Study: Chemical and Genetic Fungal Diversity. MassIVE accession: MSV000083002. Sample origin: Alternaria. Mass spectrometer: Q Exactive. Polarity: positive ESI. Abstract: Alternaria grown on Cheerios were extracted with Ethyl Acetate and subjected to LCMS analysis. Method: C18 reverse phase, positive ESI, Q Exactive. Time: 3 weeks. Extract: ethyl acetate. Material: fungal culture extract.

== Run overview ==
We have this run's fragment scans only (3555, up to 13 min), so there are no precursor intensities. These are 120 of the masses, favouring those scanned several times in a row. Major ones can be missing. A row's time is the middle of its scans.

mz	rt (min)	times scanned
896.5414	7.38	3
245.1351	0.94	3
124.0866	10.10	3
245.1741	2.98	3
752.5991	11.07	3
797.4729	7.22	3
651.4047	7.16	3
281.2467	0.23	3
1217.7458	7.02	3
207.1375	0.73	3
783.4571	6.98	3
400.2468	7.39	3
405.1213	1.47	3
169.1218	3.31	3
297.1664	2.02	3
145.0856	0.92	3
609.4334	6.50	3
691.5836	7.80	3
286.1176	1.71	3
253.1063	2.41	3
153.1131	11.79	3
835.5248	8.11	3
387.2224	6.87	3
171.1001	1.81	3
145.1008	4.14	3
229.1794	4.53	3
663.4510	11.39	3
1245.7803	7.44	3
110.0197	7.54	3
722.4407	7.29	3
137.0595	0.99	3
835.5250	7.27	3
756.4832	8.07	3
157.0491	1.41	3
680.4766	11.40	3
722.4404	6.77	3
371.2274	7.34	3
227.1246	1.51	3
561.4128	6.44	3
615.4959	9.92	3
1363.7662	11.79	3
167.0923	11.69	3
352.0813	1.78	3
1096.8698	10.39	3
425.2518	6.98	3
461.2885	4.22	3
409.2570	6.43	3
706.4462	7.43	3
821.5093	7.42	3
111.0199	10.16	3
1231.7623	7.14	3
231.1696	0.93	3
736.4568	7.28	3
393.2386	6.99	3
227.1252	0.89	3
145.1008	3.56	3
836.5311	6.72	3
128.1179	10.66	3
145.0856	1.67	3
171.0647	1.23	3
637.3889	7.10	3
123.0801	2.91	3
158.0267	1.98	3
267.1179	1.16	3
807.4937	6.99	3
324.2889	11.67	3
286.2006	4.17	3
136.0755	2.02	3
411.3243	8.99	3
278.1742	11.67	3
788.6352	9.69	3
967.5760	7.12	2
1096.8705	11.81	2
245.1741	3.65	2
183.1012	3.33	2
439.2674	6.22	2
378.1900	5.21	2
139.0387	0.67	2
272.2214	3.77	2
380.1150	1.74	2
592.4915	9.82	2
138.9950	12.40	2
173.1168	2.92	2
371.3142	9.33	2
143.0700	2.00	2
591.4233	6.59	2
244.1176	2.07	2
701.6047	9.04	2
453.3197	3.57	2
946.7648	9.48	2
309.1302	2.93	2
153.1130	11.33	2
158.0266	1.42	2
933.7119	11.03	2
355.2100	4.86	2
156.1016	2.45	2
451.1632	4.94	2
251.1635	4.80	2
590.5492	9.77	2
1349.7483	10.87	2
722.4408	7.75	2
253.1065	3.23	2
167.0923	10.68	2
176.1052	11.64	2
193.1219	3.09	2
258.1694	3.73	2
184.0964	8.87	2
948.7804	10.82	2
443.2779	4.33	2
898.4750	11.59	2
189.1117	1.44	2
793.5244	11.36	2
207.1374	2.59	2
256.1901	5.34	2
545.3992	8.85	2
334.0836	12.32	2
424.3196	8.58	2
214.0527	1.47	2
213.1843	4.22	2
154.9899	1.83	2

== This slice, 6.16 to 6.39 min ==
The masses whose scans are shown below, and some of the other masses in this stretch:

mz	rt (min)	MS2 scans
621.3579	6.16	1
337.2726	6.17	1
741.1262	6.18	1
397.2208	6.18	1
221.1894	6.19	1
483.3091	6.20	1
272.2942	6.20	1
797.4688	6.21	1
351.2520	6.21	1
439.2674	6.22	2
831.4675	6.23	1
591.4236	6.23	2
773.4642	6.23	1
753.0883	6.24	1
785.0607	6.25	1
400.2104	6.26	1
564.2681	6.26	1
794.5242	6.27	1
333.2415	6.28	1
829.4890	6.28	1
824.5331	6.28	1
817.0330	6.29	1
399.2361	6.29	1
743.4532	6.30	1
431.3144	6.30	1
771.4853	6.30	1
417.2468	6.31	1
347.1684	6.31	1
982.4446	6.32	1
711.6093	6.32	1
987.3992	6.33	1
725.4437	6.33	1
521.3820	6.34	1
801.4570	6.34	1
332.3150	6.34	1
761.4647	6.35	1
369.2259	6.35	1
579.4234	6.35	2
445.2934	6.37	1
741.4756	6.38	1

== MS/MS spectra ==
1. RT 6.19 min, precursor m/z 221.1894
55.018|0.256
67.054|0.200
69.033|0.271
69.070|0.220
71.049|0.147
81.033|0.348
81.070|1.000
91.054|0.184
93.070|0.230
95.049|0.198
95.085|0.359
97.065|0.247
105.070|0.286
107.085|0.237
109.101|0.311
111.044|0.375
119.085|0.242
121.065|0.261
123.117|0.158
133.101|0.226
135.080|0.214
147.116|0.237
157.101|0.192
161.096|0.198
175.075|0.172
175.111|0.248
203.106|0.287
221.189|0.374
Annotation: Likely formula C15H24O ([M+H]+, ion C15H25O+).
Assigned peaks:
  55.018 C3H3O+ (C12H22 lost)
  67.054 C5H7+ (C10H18O lost)
  69.033 C4H5O+ (C11H20 lost)
  69.070 C5H9+ (C10H16O lost)
  71.049 C4H7O+ (C11H18 lost)
  81.033 C5H5O+ (C10H20 lost)
  81.070 C6H9+ (C9H16O lost)
  91.054 C7H7+ (C8H18O lost)
  93.070 C7H9+ (C8H16O lost)
  95.049 C6H7O+ (C9H18 lost)
  95.085 C7H11+ (C8H14O lost)
  97.065 C6H9O+ (C9H16 lost)
  105.070 C8H9+ (C7H16O lost)
  107.085 C8H11+ (C7H14O lost)
  109.101 C8H13+ (C7H12O lost)
  119.085 C9H11+ (C6H14O lost)
  121.065 C8H9O+ (C7H16 lost)
  123.117 C9H15+ (C6H10O lost)
  133.101 C10H13+ (C5H12O lost)
  135.080 C9H11O+ (C6H14 lost)
  147.116 C11H15+ (C4H10O lost)
  221.189 precursor
Structure candidates for C15H24O [M+H]+, most likely first:
  b-Caryophyllene oxide, C=C1CCC2OC2(C)CCC2C1CC2(C)C, p=0.13
  CC(C)=CCC=C(C)C1CC=C(CO)CC1, p=0.05
  something else, p=0.82

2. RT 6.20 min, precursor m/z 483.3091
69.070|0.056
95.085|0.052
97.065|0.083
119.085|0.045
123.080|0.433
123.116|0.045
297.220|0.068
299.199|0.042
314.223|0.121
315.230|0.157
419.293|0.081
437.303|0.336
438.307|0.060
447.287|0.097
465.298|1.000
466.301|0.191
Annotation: Composition C30H43O5+; not identified further.
Assigned peaks:
  69.070 C5H9+
  95.085 C7H11+
  97.065 C6H9O+
  119.085 C9H11+
  123.080 C8H11O+
  123.116 C9H15+
  297.220 C21H29O+ (C9H14O4 lost)
  299.199 C20H27O2+ (C10H16O3 lost)
  314.223 C21H30O2+•
  315.230 C21H31O2+ (C9H12O3 lost)
  419.293 C29H39O2+ (CH2O2 + H2O lost)
  437.303 C29H41O3+ (CH2O2 lost)
  447.287 C30H39O3+ (2 H2O lost)
  465.298 C30H41O4+ (H2O lost)

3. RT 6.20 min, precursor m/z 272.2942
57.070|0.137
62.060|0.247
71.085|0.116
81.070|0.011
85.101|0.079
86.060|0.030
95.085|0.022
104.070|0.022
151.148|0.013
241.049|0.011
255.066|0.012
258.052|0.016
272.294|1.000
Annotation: Likely formula C17H37NO ([M+H]+, ion C17H38NO+).
Assigned peaks:
  57.070 C4H9+
  62.060 C2H8NO+
  71.085 C5H11+
  81.070 C6H9+
  85.101 C6H13+ (C11H25NO lost)
  95.085 C7H11+
  272.294 precursor
Structure candidates for C17H37NO [M+H]+, most likely first:
  CCCCCCCCCCCCCC(C)NCCO (in silico), p=0.12
  2-pentadecoxyethanamine, CCCCCCCCCCCCCCCOCCN, p=0.10
  something else, p=0.78

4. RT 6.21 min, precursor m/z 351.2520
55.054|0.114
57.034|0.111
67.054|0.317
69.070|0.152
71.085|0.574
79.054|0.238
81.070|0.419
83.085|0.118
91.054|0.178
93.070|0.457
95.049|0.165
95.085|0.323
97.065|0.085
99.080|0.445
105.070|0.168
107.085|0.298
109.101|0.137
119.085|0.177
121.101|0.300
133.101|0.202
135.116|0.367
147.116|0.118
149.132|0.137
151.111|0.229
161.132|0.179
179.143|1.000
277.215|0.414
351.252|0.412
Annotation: Composition C21H35O4+; not identified further.
Assigned peaks:
  55.054 C4H7+
  57.034 C3H5O+
  67.054 C5H7+
  69.070 C5H9+
  71.085 C5H11+
  79.054 C6H7+
  81.070 C6H9+
  83.085 C6H11+
  91.054 C7H7+
  93.070 C7H9+
  95.049 C6H7O+
  95.085 C7H11+
  97.065 C6H9O+
  99.080 C6H11O+
  105.070 C8H9+
  107.085 C8H11+
  109.101 C8H13+
  119.085 C9H11+
  133.101 C10H13+
  135.116 C10H15+
  147.116 C11H15+
  149.132 C11H17+
  151.111 C10H15O+
  161.132 C12H17+ (C9H18O4 lost)
  179.143 C12H19O+ (C9H16O3 lost)
  277.215 C18H29O2+ (C3H6O2 lost)
  351.252 precursor

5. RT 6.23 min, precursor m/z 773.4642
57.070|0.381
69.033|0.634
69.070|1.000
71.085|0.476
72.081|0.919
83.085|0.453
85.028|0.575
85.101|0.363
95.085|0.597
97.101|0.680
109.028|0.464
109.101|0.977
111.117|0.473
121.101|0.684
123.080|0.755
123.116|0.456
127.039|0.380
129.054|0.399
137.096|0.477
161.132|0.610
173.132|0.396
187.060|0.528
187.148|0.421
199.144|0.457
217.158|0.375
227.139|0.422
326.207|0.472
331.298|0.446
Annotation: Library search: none. No formula scored well. By mass alone: 173.132 C13H17+, 161.132 C12H17+, 137.096 C9H13O+, 129.054 C6H9O3+, 127.039 C6H7O3+, 123.116 C9H15+, 123.080 C8H11O+, 111.117 C8H15+, 109.101 C8H13+, 109.028 C6H5O2+, 97.101 C7H13+, 95.085 C7H11+, 85.101 C6H13+, 85.028 C4H5O2+, 83.085 C6H11+, 72.081 C4H10N+, 71.085 C5H11+, 69.070 C5H9+, 69.033 C4H5O+, 57.070 C4H9+.

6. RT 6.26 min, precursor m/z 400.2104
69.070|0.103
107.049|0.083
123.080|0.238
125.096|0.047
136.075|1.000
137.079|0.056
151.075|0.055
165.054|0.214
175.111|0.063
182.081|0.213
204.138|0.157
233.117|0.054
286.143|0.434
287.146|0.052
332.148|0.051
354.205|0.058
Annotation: Likely formula C23H29NO5 ([M+H]+, ion C23H30NO5+). Likely class: Carboxylic acids and derivatives.
Assigned peaks:
  69.070 C5H9+
  107.049 C7H7O+
  123.080 C8H11O+
  125.096 C8H13O+
  136.075 C8H10NO+
  151.075 C9H11O2+
  165.054 C9H9O3+
  175.111 C12H15O+
  182.081 C9H12NO3+
  204.138 C13H18NO+ (C10H12O4 lost)
  233.117 C14H17O3+ (C9H13NO2 lost)
  286.143 C17H20NO3+ (C6H10O2 lost)
  332.148 C18H22NO5+ (C5H8 lost)
  354.205 C22H28NO3+ (CH2O2 lost)

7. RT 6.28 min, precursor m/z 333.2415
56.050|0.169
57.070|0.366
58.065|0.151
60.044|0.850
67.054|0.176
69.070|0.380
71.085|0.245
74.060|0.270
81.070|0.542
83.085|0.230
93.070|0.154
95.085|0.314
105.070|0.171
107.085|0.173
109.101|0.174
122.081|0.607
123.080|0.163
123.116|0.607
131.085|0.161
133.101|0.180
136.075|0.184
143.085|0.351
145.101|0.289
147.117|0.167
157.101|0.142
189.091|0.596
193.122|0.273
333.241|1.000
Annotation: Composition C21H33O3+; not identified further.
Assigned peaks:
  57.070 C4H9+
  67.054 C5H7+
  69.070 C5H9+
  71.085 C5H11+
  81.070 C6H9+
  83.085 C6H11+
  93.070 C7H9+
  95.085 C7H11+
  105.070 C8H9+
  107.085 C8H11+
  109.101 C8H13+
  123.080 C8H11O+
  123.116 C9H15+
  131.085 C10H11+
  133.101 C10H13+
  143.085 C11H11+ (C10H22O3 lost)
  145.101 C11H13+ (C10H20O3 lost)
  147.117 C11H15+ (C10H18O3 lost)
  157.101 C12H13+ (C9H20O3 lost)
  189.091 C12H13O2+ (C9H20O lost)
  193.122 C12H17O2+ (C9H16O lost)
  333.241 precursor

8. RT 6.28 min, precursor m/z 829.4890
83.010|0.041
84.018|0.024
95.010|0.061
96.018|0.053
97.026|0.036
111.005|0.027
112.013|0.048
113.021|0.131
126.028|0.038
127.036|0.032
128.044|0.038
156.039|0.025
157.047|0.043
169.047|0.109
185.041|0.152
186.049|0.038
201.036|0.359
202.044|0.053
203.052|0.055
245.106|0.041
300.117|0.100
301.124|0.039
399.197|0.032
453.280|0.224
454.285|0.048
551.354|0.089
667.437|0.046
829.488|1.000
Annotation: Tentatively CCC(C)CC(C)CC(C)C(OC1OC(CO)C(O)C(O)C1O)C(C)C=C(C)C(O)C(C)C=C(C)C(O)C(C)C=C(C)C(=O)OC(CO)C(O)C(O)C(O)CO or a related isomer (C41H74O15, [M+Na]+). Likely class: Prenol lipids.
Assigned peaks:
  83.010 C2H4NaO2+
  95.010 C3H4NaO2+
  97.026 C3H6NaO2+
  111.005 C3H4NaO3+
  113.021 C3H6NaO3+
  127.036 C4H8NaO3+
  157.047 C5H10NaO4+
  169.047 C6H10NaO4+
  185.041 C6H10NaO5+
  201.036 C6H10NaO6+
  203.052 C6H12NaO6+
  301.124 C12H22NaO7+
  399.197 C18H32NaO8+
  453.280 C23H42NaO7+
  667.437 C35H64NaO10+ (C6H10O5 lost)
  829.488 precursor

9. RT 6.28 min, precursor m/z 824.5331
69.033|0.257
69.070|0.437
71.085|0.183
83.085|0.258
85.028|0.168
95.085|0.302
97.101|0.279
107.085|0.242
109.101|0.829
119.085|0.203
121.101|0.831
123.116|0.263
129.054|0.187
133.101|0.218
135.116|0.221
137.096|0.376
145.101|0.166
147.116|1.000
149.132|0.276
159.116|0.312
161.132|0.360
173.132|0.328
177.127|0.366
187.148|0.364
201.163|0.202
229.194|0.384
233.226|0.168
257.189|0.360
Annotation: Appears at about the same time as scan 8, and the two masses fit one molecule, C41H74O15, as [M+Na]+ there and [M+NH4]+ here. Without that clue: Tentatively CCC(C)CC(C)CC(C)C(OC1OC(CO)C(O)C(O)C1O)C(C)C=C(C)C(O)C(C)C=C(C)C(O)C(C)C=C(C)C(=O)OCC(O)C(O)C(O)C(O)CO or a related isomer (C41H74O15, [M+NH4]+). Likely class: Prenol lipids.
Assigned peaks:
  69.033 C4H5O+
  69.070 C5H9+
  71.085 C5H11+
  83.085 C6H11+
  85.028 C4H5O2+
  95.085 C7H11+
  97.101 C7H13+
  107.085 C8H11+
  109.101 C8H13+
  119.085 C9H11+
  123.116 C9H15+
  129.054 C6H9O3+
  133.101 C10H13+
  135.116 C10H15+
  137.096 C9H13O+
  145.101 C11H13+
  147.116 C11H15+
  149.132 C11H17+
  159.116 C12H15+
  161.132 C12H17+
  173.132 C13H17+
  177.127 C12H17O+
  187.148 C14H19+
  201.163 C15H21+
  229.194 C17H25+
  233.226 C17H29+
  257.189 C18H25O+

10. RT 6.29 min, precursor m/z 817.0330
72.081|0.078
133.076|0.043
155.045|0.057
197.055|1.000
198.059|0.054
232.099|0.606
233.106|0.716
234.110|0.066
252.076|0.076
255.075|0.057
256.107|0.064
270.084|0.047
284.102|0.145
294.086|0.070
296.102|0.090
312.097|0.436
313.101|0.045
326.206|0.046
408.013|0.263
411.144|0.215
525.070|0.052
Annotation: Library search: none. No formula scored well. By mass alone: 155.045 C6H7N2O3+, 72.081 C4H10N+.

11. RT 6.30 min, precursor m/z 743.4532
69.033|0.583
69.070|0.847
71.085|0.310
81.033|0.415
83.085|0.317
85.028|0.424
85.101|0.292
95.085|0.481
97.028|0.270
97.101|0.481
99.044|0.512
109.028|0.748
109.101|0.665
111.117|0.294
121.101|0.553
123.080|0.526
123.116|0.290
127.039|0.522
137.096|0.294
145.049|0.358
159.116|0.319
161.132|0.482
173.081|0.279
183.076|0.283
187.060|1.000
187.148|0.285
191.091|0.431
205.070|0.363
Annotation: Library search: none. No formula scored well. By mass alone: 161.132 C12H17+, 159.116 C12H15+, 145.049 C6H9O4+, 137.096 C9H13O+, 127.039 C6H7O3+, 123.116 C9H15+, 123.080 C8H11O+, 111.117 C8H15+, 109.101 C8H13+, 109.028 C6H5O2+, 99.044 C5H7O2+, 97.101 C7H13+, 97.028 C5H5O2+, 95.085 C7H11+, 85.101 C6H13+, 85.028 C4H5O2+, 83.085 C6H11+, 81.033 C5H5O+, 71.085 C5H11+, 69.070 C5H9+, 69.033 C4H5O+.

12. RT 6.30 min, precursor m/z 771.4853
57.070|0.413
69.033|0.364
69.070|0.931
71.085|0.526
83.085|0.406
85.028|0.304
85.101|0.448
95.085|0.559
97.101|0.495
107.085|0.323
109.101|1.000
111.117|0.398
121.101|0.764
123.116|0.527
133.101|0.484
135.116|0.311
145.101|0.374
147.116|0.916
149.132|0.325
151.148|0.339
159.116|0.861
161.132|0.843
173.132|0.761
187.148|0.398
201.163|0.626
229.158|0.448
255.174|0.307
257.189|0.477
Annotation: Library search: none. No formula scored well. By mass alone: 173.132 C13H17+, 161.132 C12H17+, 159.116 C12H15+, 151.148 C11H19+, 149.132 C11H17+, 147.116 C11H15+, 145.101 C11H13+, 135.116 C10H15+, 133.101 C10H13+, 123.116 C9H15+, 111.117 C8H15+, 109.101 C8H13+, 107.085 C8H11+, 97.101 C7H13+, 95.085 C7H11+, 85.101 C6H13+, 85.028 C4H5O2+, 83.085 C6H11+, 71.085 C5H11+, 69.070 C5H9+, 69.033 C4H5O+, 57.070 C4H9+.

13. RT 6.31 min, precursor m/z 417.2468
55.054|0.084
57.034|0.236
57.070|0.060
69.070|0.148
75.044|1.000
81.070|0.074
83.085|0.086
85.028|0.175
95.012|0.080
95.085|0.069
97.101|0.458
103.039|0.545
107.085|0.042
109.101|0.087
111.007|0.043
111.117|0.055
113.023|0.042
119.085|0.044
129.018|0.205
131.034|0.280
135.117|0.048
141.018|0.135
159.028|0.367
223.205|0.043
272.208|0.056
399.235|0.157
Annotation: Tentative composition C21H37O8+.
Assigned peaks:
  55.054 C4H7+
  57.034 C3H5O+
  57.070 C4H9+
  69.070 C5H9+
  75.044 C3H7O2+
  81.070 C6H9+
  83.085 C6H11+
  85.028 C4H5O2+
  95.012 C5H3O2+
  95.085 C7H11+
  97.101 C7H13+
  103.039 C4H7O3+
  107.085 C8H11+
  109.101 C8H13+
  111.007 C5H3O3+
  111.117 C8H15+
  113.023 C5H5O3+
  119.085 C9H11+
  129.018 C5H5O4+
  131.034 C5H7O4+
  135.117 C10H15+
  141.018 C6H5O4+
  159.028 C6H7O5+
  223.205 C15H27O+ (C6H10O7 lost)
  399.235 C21H35O7+ (H2O lost)

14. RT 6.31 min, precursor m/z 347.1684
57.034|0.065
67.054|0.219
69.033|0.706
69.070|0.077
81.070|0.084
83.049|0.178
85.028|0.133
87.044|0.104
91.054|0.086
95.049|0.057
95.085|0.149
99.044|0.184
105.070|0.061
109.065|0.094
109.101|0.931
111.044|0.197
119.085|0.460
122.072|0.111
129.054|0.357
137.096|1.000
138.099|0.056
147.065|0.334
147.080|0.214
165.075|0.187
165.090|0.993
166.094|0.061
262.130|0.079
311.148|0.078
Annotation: Likely formula C16H26O8 ([M+H]+, ion C16H27O8+).
Assigned peaks:
  57.034 C3H5O+
  67.054 C5H7+
  69.033 C4H5O+
  69.070 C5H9+
  81.070 C6H9+
  83.049 C5H7O+
  85.028 C4H5O2+
  87.044 C4H7O2+
  91.054 C7H7+
  95.049 C6H7O+
  95.085 C7H11+
  99.044 C5H7O2+
  105.070 C8H9+
  109.065 C7H9O+
  109.101 C8H13+
  111.044 C6H7O2+
  119.085 C9H11+
  122.072 C8H10O+•
  129.054 C6H9O3+
  137.096 C9H13O+
  147.065 C6H11O4+
  147.080 C10H11O+
  165.075 C6H13O5+ (C10H14O3 lost)
  165.090 C10H13O2+ (C6H14O6 lost)
  311.148 C16H23O6+ (2 H2O lost)

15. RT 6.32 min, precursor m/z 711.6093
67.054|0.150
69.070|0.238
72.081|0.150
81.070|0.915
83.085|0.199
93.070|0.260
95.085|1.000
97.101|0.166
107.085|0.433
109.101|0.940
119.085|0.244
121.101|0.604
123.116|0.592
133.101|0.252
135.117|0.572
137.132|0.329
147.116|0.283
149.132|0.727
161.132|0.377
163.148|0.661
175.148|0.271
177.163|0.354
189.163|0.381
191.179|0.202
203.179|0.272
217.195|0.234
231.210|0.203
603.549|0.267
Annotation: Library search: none. No formula scored well. By mass alone: 163.148 C12H19+, 161.132 C12H17+, 149.132 C11H17+, 147.116 C11H15+, 137.132 C10H17+, 135.117 C10H15+, 133.101 C10H13+, 123.116 C9H15+, 119.085 C9H11+, 109.101 C8H13+, 107.085 C8H11+, 97.101 C7H13+, 95.085 C7H11+, 93.070 C7H9+, 83.085 C6H11+, 81.070 C6H9+, 72.081 C4H10N+, 69.070 C5H9+, 67.054 C5H7+.

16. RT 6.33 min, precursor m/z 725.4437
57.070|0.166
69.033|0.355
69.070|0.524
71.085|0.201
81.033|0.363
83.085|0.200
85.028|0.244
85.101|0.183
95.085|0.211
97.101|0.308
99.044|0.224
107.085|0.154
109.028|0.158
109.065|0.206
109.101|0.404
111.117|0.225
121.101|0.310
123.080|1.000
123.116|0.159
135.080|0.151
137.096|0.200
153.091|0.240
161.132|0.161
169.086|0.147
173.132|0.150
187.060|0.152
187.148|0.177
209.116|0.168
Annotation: Tentative composition C39H65O12+.
Assigned peaks:
  57.070 C4H9+
  69.033 C4H5O+
  69.070 C5H9+
  71.085 C5H11+
  81.033 C5H5O+
  83.085 C6H11+
  85.028 C4H5O2+
  85.101 C6H13+
  95.085 C7H11+
  97.101 C7H13+
  99.044 C5H7O2+
  107.085 C8H11+
  109.028 C6H5O2+
  109.065 C7H9O+
  109.101 C8H13+
  111.117 C8H15+
  123.080 C8H11O+
  123.116 C9H15+
  135.080 C9H11O+
  137.096 C9H13O+
  153.091 C9H13O2+
  161.132 C12H17+
  169.086 C9H13O3+
  173.132 C13H17+
  187.060 C8H11O5+
  187.148 C14H19+
  209.116 C12H17O3+

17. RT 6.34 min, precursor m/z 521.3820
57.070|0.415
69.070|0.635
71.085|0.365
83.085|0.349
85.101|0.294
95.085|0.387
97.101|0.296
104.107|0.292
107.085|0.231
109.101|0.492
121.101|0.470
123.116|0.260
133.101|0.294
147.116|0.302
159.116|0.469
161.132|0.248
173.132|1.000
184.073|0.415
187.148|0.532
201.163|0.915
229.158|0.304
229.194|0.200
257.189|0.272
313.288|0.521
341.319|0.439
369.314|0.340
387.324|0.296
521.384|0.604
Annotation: Formula only (level 4): C31H52O6, [M+H]+.
Assigned peaks:
  57.070 C4H9+
  69.070 C5H9+
  71.085 C5H11+
  83.085 C6H11+
  85.101 C6H13+
  95.085 C7H11+
  97.101 C7H13+
  107.085 C8H11+
  109.101 C8H13+
  123.116 C9H15+
  133.101 C10H13+
  147.116 C11H15+
  159.116 C12H15+
  161.132 C12H17+
  173.132 C13H17+
  187.148 C14H19+
  201.163 C15H21+
  229.158 C16H21O+
  229.194 C17H25+
  257.189 C18H25O+
  313.288 C23H37+
  341.319 C25H41+ (C6H12O6 lost)
  369.314 C26H41O+ (C5H12O5 lost)
  387.324 C26H43O2+ (C5H10O4 lost)
  521.384 precursor

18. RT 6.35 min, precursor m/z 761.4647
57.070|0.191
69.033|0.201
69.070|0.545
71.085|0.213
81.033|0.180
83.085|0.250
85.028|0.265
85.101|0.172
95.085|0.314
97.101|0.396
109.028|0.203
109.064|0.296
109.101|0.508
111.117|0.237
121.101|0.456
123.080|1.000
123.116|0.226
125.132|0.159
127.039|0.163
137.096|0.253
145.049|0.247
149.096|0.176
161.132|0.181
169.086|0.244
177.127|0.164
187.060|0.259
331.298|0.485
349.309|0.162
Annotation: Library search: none. No formula scored well. By mass alone: 161.132 C12H17+, 149.096 C10H13O+, 137.096 C9H13O+, 127.039 C6H7O3+, 125.132 C9H17+, 123.116 C9H15+, 123.080 C8H11O+, 111.117 C8H15+, 109.101 C8H13+, 109.064 C7H9O+, 109.028 C6H5O2+, 97.101 C7H13+, 95.085 C7H11+, 85.101 C6H13+, 85.028 C4H5O2+, 83.085 C6H11+, 81.033 C5H5O+, 71.085 C5H11+, 69.070 C5H9+, 69.033 C4H5O+, 57.070 C4H9+.

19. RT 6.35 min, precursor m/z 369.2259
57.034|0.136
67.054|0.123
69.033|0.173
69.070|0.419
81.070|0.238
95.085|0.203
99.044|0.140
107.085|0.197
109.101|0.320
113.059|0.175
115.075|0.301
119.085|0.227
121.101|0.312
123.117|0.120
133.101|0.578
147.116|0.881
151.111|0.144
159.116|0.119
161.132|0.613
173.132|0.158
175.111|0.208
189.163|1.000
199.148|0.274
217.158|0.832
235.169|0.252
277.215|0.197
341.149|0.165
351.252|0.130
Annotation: Likely formula C20H32O6 ([M+H]+, ion C20H33O6+).
Assigned peaks:
  57.034 C3H5O+
  67.054 C5H7+
  69.033 C4H5O+
  69.070 C5H9+
  81.070 C6H9+
  95.085 C7H11+
  99.044 C5H7O2+
  107.085 C8H11+
  109.101 C8H13+
  113.059 C6H9O2+
  115.075 C6H11O2+
  119.085 C9H11+
  123.117 C9H15+
  133.101 C10H13+
  147.116 C11H15+
  151.111 C10H15O+
  159.116 C12H15+
  161.132 C12H17+
  173.132 C13H17+ (C7H16O6 lost)
  175.111 C12H15O+ (C8H18O5 lost)
  189.163 C14H21+ (C6H12O6 lost)
  199.148 C15H19+
  217.158 C15H21O+ (C5H12O5 lost)
  235.169 C15H23O2+ (C5H10O4 lost)
  277.215 C18H29O2+ (C2H4O4 lost)

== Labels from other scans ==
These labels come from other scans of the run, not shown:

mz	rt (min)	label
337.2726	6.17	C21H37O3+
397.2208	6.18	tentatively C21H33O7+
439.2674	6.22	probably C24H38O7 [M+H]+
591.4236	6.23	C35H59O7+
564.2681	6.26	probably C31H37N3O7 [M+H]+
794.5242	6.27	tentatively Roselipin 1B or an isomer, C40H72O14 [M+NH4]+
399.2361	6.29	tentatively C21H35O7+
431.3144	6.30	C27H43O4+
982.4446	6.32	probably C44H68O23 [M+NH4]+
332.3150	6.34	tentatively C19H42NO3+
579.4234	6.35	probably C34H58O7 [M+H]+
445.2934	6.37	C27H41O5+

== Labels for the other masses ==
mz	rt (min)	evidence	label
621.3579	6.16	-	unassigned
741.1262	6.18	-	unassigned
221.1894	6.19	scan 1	probably C15H24O [M+H]+
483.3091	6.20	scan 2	C30H43O5+
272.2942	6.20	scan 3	probably C17H37NO [M+H]+
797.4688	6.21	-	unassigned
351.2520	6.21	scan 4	C21H35O4+
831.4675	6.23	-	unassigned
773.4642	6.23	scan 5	unassigned
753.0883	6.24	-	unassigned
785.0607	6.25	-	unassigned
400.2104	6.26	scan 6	probably C23H29NO5 [M+H]+
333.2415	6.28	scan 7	C21H33O3+
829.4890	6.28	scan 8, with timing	tentatively CCC(C)CC(C)CC(C)C(OC1OC(CO)C(O)C(O)C1O)C(C)C=C(C)C(O)C(C)C=C(C)C(O)C(C)C=C(C)C(=O)OC(CO)C(O)C(O)C(O)CO or an isomer, C41H74O15 [M+Na]+, though it may just be [M+Na]+ of the molecule that gives 824.5331 (C41H74O15)
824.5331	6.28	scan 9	tentatively CCC(C)CC(C)CC(C)C(OC1OC(CO)C(O)C(O)C1O)C(C)C=C(C)C(O)C(C)C=C(C)C(O)C(C)C=C(C)C(=O)OCC(O)C(O)C(O)C(O)CO or an isomer, C41H74O15 [M+NH4]+
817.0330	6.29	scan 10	unassigned
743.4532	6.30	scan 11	unassigned
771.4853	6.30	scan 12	unassigned
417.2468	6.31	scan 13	tentatively C21H37O8+
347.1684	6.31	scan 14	probably C16H26O8 [M+H]+
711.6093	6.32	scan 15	unassigned
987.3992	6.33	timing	probably [M+Na]+ of the molecule that gives 982.4446 (C44H68O23)
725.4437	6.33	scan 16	tentatively C39H65O12+
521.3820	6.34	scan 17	probably C31H52O6 [M+H]+
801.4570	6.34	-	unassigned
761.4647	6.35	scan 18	unassigned
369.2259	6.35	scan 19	probably C20H32O6 [M+H]+
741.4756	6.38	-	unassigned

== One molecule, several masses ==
- At 6.32 min, 2 masses probably come from one molecule, C44H68O23: 982.4446 [M+NH4]+ and 987.3992 [M+Na]+.